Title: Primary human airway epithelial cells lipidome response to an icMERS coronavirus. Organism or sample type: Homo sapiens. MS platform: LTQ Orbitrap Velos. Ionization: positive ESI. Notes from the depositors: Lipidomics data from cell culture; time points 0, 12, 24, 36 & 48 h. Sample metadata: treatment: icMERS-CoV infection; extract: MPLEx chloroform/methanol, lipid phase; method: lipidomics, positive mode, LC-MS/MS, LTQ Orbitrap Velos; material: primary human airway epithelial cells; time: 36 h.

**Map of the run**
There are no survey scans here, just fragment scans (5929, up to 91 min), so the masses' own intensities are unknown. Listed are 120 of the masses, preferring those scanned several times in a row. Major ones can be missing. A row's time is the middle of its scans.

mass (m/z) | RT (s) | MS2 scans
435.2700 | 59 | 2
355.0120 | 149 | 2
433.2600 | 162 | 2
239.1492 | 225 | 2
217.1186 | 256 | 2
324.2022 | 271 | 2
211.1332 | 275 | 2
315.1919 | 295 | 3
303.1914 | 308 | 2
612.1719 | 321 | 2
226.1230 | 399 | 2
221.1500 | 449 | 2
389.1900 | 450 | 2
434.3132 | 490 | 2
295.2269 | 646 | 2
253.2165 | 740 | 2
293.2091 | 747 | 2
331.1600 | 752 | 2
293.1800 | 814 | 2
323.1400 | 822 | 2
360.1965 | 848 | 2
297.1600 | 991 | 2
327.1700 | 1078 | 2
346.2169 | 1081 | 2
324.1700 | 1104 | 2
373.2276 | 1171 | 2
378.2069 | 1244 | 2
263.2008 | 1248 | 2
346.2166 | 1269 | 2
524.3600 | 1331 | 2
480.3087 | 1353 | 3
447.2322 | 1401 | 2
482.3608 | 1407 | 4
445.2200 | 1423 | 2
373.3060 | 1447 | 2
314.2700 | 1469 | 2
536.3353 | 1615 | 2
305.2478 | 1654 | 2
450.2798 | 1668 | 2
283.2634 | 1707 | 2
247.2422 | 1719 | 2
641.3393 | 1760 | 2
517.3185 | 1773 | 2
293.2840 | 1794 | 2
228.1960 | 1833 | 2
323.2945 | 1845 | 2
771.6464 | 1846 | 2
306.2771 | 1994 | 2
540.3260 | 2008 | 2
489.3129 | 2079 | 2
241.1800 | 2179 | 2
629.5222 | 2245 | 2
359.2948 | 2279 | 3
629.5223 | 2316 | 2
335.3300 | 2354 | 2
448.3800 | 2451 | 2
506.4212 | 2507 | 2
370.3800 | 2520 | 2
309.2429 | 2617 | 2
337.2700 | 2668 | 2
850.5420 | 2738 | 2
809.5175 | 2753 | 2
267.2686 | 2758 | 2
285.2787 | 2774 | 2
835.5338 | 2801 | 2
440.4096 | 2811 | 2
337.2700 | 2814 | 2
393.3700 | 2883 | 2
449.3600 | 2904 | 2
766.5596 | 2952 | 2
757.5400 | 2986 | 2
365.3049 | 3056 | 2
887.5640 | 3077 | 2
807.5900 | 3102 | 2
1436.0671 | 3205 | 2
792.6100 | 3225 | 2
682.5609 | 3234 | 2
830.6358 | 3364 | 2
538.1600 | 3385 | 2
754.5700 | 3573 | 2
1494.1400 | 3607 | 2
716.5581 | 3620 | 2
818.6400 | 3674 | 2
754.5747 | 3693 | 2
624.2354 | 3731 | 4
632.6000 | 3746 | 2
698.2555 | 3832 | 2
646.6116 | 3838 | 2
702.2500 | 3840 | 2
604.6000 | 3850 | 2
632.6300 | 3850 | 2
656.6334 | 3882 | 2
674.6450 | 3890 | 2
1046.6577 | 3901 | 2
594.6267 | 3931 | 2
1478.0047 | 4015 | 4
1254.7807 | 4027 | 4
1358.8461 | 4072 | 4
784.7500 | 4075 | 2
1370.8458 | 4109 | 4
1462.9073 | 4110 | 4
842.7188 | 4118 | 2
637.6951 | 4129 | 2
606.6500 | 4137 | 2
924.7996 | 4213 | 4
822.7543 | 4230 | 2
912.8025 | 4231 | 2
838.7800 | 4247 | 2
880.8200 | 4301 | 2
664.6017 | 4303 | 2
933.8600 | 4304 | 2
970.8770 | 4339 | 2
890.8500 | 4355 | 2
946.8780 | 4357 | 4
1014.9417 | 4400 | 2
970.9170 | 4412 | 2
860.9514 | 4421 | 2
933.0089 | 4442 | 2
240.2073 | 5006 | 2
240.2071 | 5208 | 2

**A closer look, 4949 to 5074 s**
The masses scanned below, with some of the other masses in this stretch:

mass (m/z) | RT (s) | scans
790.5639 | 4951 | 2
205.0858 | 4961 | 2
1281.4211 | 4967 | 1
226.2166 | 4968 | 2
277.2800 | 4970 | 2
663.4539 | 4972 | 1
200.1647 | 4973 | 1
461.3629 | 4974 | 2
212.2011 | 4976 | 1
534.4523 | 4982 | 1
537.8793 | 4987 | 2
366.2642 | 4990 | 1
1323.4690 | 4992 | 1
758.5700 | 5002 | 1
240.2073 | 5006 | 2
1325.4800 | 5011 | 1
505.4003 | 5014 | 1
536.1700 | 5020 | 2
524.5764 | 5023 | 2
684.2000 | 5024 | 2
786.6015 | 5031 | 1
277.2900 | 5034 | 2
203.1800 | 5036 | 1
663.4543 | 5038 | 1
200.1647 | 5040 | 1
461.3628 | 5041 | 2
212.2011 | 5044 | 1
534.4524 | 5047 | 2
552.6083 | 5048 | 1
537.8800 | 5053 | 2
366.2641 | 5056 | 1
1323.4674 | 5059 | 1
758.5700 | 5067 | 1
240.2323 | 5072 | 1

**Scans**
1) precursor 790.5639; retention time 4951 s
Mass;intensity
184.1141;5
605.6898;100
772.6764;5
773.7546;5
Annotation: The ion is C42H81NO10P+. A better scan would help confirm this. Much of the strong signal is not assigned to this ion.

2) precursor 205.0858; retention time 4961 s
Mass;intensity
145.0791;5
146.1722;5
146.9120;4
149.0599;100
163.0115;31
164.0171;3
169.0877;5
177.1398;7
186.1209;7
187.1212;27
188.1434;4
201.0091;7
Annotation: Ion formula probably C12H13O3+. Confidence 0.70.
Peak assignments:
  149.0599 C9H9O2+ (loss of C3H4O)

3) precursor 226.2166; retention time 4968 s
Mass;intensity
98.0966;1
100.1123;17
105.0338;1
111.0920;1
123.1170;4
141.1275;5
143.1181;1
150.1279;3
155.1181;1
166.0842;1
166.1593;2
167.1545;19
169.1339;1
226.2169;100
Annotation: Ion formula probably C14H28NO+. This spectrum alone may not be enough to confirm it. Confidence 0.84.
Peak assignments:
  226.2169 C14H28NO+ precursor
  166.1593 C11H20N+ (loss of C3H8O)
  141.1275 C9H17O+ (loss of C5H11N)
  123.1170 C9H15+
  100.1123 C6H14N+
  98.0966 C6H12N+

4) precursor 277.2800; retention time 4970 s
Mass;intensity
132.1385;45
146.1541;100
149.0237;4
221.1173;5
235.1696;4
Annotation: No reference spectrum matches. No formula scored well.

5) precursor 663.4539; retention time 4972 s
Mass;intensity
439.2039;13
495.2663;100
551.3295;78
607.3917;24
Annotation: Likely Tris(2,4-di-tert-butylphenyl)phosphate, CC(C)(C)c1ccc(OP(=O)(Oc2ccc(C(C)(C)C)cc2C(C)(C)C)Oc2ccc(C(C)(C)C)cc2C(C)(C)C)c(C(C)(C)C)c1 (C42H63O4P, [M+H]+). Confidence 0.80. Likely class: Organic phosphoric acids and derivatives.
Possible structures for C42H63O4P [M+H]+ (probability):
  Tris(2,4-di-tert-butylphenyl)phosphate, CC(C)(C)c1ccc(OP(=O)(Oc2ccc(C(C)(C)C)cc2C(C)(C)C)Oc2ccc(C(C)(C)C)cc2C(C)(C)C)c(C(C)(C)C)c1: 0.80
  tris(3,5-ditert-butylphenyl) phosphate, CC(C)(C)c1cc(OP(=O)(Oc2cc(C(C)(C)C)cc(C(C)(C)C)c2)Oc2cc(C(C)(C)C)cc(C(C)(C)C)c2)cc(C(C)(C)C)c1: 0.04
  none of these: 0.16
Peak assignments:
  607.3917 C38H56O4P+ (loss of C4H8)
  551.3295 C34H48O4P+
  495.2663 C30H40O4P+
  439.2039 C26H32O4P+

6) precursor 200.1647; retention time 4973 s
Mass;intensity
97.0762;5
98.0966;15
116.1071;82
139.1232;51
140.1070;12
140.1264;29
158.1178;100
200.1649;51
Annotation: Likely formula C11H21NO2 ([M+H]+, ion C11H22NO2+). Confidence 0.74.
Peak assignments:
  200.1649 C11H22NO2+ precursor
  158.1178 C8H16NO2+ (loss of C3H6)
  140.1070 C8H14NO+ (loss of C3H8O)
  116.1071 C6H14NO+ (loss of C5H8O)
  98.0966 C6H12N+

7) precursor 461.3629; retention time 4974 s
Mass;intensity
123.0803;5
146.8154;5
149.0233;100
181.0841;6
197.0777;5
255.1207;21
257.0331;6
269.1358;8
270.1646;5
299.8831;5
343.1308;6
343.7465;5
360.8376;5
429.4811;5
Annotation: Ion formula probably C29H49O4+. A better scan would help confirm this. Confidence 0.79.
Peak assignments:
  149.0233 C8H5O3+
  123.0803 C8H11O+

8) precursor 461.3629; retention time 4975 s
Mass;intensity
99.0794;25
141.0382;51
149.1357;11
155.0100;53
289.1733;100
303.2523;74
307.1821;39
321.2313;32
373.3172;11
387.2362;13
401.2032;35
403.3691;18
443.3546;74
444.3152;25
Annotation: Ion formula probably C29H49O4+. Much of the strong signal is not assigned to this ion.

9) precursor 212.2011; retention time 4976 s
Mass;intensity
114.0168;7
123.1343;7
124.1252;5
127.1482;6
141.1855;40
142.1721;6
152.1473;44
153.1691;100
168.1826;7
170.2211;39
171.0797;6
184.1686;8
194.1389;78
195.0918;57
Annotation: Ion formula probably C13H26NO+. Much of the strong signal is not assigned to this ion.

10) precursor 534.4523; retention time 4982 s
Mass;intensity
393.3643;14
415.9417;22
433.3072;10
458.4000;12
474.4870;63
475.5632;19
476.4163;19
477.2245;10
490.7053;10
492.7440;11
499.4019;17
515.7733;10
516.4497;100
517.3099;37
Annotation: Ion formula probably C33H60NO4+.

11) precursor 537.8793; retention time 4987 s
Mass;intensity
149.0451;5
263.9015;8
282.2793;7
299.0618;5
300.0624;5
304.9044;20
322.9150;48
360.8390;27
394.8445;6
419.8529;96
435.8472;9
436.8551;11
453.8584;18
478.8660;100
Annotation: Likely inorganic or metal-containing ion. Confidence 0.80.

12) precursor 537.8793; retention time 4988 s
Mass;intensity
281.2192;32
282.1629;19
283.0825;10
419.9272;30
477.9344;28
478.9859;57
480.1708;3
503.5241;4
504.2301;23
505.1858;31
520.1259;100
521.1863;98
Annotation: Likely inorganic or metal-containing ion. A better scan would help confirm this. Confidence 0.78.

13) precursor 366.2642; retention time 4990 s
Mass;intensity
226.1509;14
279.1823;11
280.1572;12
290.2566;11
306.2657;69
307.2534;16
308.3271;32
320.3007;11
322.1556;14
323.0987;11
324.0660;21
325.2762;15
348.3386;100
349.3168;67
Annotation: Ion formula probably C21H36NO4+. Much of the strong signal is not assigned to this ion.

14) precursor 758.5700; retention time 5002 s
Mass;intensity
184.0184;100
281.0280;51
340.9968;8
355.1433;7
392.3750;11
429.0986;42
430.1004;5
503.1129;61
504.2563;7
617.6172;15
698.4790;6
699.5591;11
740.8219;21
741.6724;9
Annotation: Ion formula probably C42H81NO8P+. Much of the strong signal is not assigned to this ion.

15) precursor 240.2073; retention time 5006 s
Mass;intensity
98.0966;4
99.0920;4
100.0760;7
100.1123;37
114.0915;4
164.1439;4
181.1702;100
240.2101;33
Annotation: C13H26N3O+ fits the precursor's mass; [M+H]+ of C13H25N3O. Structure not assigned.
Peak assignments:
  240.2101 C13H26N3O+ precursor
  181.1702 C11H21N2+ (loss of C2H5NO)
  164.1439 C11H18N+ (loss of C2H8N2O)
  100.1123 C6H14N+
  100.0760 C5H10NO+
  98.0966 C6H12N+

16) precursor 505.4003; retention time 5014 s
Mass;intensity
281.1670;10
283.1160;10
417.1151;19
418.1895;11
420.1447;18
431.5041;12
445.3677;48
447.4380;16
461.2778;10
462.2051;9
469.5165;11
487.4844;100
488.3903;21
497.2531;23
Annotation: Ion formula probably C30H53N2O4+. A better scan would help confirm this. Much of the strong signal is not assigned to this ion.

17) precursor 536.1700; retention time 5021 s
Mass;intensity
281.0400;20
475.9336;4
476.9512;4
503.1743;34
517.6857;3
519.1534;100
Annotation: Likely siloxane background ion. A better scan would help confirm this. Confidence 0.93.

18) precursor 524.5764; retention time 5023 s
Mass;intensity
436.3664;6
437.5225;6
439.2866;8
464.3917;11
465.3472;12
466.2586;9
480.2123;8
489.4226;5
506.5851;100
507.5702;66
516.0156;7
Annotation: Ion formula probably C35H74NO+.

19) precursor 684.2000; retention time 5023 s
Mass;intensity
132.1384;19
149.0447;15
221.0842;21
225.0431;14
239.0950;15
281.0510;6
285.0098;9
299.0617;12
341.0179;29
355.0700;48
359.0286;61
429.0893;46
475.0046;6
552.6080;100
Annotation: Likely siloxane background ion. Confidence 0.95.

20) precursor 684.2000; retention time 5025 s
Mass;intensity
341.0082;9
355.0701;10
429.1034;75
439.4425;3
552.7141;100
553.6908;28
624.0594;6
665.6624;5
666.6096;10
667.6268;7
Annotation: Likely siloxane background ion. A better scan would help confirm this. Confidence 0.93.

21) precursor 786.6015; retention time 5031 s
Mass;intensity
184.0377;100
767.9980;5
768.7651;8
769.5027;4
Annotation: Ion formula probably C44H85NO8P+. A better scan would help confirm this. Confidence 0.76.
Peak assignments:
  184.0377 C4H11NO5P+

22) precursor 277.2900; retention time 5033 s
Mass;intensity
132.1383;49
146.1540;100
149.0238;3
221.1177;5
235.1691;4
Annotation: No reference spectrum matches. No formula scored well.

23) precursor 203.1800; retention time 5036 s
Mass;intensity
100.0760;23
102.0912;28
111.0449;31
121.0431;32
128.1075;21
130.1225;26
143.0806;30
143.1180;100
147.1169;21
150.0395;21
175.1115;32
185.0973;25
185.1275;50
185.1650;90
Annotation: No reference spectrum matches. No formula scored well. Precursor loses C4H8 to 147.1169. By mass alone: 147.1169 C11H15+.

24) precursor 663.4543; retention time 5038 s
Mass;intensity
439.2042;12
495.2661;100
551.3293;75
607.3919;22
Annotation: Likely Tris(2,4-di-tert-butylphenyl)phosphate, CC(C)(C)c1ccc(OP(=O)(Oc2ccc(C(C)(C)C)cc2C(C)(C)C)Oc2ccc(C(C)(C)C)cc2C(C)(C)C)c(C(C)(C)C)c1 (C42H63O4P, [M+H]+). Confidence 0.80.
Possible structures for C42H63O4P [M+H]+ (probability):
  Tris(2,4-di-tert-butylphenyl)phosphate, CC(C)(C)c1ccc(OP(=O)(Oc2ccc(C(C)(C)C)cc2C(C)(C)C)Oc2ccc(C(C)(C)C)cc2C(C)(C)C)c(C(C)(C)C)c1: 0.80
  tris(3,5-ditert-butylphenyl) phosphate, CC(C)(C)c1cc(OP(=O)(Oc2cc(C(C)(C)C)cc(C(C)(C)C)c2)Oc2cc(C(C)(C)C)cc(C(C)(C)C)c2)cc(C(C)(C)C)c1: 0.04
  none of these: 0.16
Peak assignments:
  607.3919 C38H56O4P+ (loss of C4H8)
  551.3293 C34H48O4P+
  495.2661 C30H40O4P+
  439.2042 C26H32O4P+

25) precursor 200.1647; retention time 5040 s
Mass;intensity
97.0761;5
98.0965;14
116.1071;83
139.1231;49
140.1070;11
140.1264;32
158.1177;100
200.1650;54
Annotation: Likely formula C11H21NO2 ([M+H]+, ion C11H22NO2+). Confidence 0.74.
Peak assignments:
  200.1650 C11H22NO2+ precursor
  158.1177 C8H16NO2+ (loss of C3H6)
  140.1070 C8H14NO+ (loss of C3H8O)
  116.1071 C6H14NO+ (loss of C5H8O)
  98.0965 C6H12N+

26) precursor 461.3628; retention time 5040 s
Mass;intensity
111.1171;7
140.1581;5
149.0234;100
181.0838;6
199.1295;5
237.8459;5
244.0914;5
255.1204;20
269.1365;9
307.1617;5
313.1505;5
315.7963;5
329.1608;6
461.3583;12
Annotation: Ion formula probably C29H49O4+. Another ion of the same compound would help confirm this. Confidence 0.50.
Peak assignments:
  461.3583 C29H49O4+ precursor
  149.0234 C8H5O3+
  111.1171 C8H15+

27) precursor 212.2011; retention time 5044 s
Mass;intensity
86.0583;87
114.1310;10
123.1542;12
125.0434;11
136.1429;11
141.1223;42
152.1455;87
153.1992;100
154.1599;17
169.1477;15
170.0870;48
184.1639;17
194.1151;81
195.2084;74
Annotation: Ion formula probably C13H26NO+. A better scan would help confirm this. Much of the strong signal is not assigned to this ion.

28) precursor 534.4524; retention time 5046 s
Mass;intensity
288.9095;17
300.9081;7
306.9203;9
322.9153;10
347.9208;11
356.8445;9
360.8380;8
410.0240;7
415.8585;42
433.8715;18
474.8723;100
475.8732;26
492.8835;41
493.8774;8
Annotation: Ion formula probably C33H60NO4+. A better scan would help confirm this.

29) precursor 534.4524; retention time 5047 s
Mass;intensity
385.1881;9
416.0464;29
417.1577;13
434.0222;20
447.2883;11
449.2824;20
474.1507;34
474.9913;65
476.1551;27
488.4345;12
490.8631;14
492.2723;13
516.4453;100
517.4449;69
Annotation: Ion formula probably C33H60NO4+.

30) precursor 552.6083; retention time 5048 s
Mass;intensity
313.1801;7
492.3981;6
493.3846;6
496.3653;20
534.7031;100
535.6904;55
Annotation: Ion formula probably C37H78NO+. A better scan would help confirm this.

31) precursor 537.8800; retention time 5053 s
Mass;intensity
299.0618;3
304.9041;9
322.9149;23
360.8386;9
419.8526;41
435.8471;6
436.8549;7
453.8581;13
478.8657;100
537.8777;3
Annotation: Likely inorganic or metal-containing ion. Confidence 0.80.

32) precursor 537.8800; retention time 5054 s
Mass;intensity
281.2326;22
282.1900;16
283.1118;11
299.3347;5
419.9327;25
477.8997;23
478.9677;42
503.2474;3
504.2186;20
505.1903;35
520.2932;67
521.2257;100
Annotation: Likely inorganic or metal-containing ion. A better scan would help confirm this. Confidence 0.78.

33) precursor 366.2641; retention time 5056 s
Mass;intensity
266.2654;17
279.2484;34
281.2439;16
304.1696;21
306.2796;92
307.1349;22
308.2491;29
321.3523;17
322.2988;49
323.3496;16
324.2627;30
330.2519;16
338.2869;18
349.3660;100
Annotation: Ion formula probably C21H36NO4+. A better scan would help confirm this. Much of the strong signal is not assigned to this ion.

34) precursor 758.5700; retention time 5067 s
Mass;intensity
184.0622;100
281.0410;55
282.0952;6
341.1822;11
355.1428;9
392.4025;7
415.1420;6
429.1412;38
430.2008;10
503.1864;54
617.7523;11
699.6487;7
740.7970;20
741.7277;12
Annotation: Ion formula probably C42H81NO8P+. A better scan would help confirm this.

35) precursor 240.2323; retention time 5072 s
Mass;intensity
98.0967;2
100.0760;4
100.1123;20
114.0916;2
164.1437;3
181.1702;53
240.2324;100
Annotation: Ion formula probably C15H30NO+.

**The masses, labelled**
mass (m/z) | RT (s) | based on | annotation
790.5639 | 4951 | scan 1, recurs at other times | probably C42H81NO10P+ (the spectrum may be mixed) (perhaps background, or a peak's tail)
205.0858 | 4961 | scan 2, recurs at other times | tentatively C12H13O3+ (perhaps background, or a peak's tail)
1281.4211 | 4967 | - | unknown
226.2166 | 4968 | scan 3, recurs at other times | tentatively C14H28NO+ (perhaps background, or a peak's tail)
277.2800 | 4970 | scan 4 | unknown
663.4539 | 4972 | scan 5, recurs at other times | likely Tris(2,4-di-tert-butylphenyl)phosphate, C42H63O4P [M+H]+, usually a lab contaminant (perhaps background, or a peak's tail)
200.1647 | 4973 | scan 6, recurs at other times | probably C11H21NO2 [M+H]+ (perhaps background, or a peak's tail)
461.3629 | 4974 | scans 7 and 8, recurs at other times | tentatively C29H49O4+ (perhaps background, or a peak's tail)
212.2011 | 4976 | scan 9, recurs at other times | tentatively C13H26NO+ (the spectrum may be mixed) (perhaps background, or a peak's tail)
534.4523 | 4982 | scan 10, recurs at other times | tentatively C33H60NO4+ (perhaps background, or a peak's tail)
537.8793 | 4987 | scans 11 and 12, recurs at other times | probably an inorganic or metal-containing ion (perhaps background, or a peak's tail)
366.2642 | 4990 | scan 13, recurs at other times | tentatively C21H36NO4+ (the spectrum may be mixed) (perhaps background, or a peak's tail)
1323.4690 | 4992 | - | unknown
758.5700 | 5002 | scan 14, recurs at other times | tentatively C42H81NO8P+ (the spectrum may be mixed) (perhaps background, or a peak's tail)
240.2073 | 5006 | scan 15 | probably C13H25N3O [M+H]+
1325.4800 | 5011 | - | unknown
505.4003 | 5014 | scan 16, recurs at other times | tentatively C30H53N2O4+ (the spectrum may be mixed) (perhaps background, or a peak's tail)
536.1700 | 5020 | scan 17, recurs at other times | probably a siloxane background ion (perhaps background, or a peak's tail)
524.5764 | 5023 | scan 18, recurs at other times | tentatively C35H74NO+ (perhaps background, or a peak's tail)
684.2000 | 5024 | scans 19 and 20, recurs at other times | probably a siloxane background ion (perhaps background, or a peak's tail)
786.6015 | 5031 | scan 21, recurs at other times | tentatively C44H85NO8P+ (perhaps background, or a peak's tail)
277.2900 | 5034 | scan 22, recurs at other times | unknown (perhaps background, or a peak's tail)
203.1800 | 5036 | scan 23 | unknown
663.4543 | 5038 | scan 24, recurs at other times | likely Tris(2,4-di-tert-butylphenyl)phosphate, C42H63O4P [M+H]+, usually a lab contaminant (perhaps background, or a peak's tail)
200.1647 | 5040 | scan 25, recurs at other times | probably C11H21NO2 [M+H]+ (perhaps background, or a peak's tail)
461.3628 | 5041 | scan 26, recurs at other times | tentatively C29H49O4+ (perhaps background, or a peak's tail)
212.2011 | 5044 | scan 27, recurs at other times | tentatively C13H26NO+ (the spectrum may be mixed) (perhaps background, or a peak's tail)
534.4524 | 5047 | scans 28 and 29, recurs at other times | tentatively C33H60NO4+ (perhaps background, or a peak's tail)
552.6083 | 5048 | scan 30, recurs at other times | tentatively C37H78NO+ (perhaps background, or a peak's tail)
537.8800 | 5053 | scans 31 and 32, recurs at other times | probably an inorganic or metal-containing ion (perhaps background, or a peak's tail)
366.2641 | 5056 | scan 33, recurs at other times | tentatively C21H36NO4+ (the spectrum may be mixed) (perhaps background, or a peak's tail)
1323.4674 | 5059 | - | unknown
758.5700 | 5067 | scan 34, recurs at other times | tentatively C42H81NO8P+ (perhaps background, or a peak's tail)
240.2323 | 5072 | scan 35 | tentatively C15H30NO+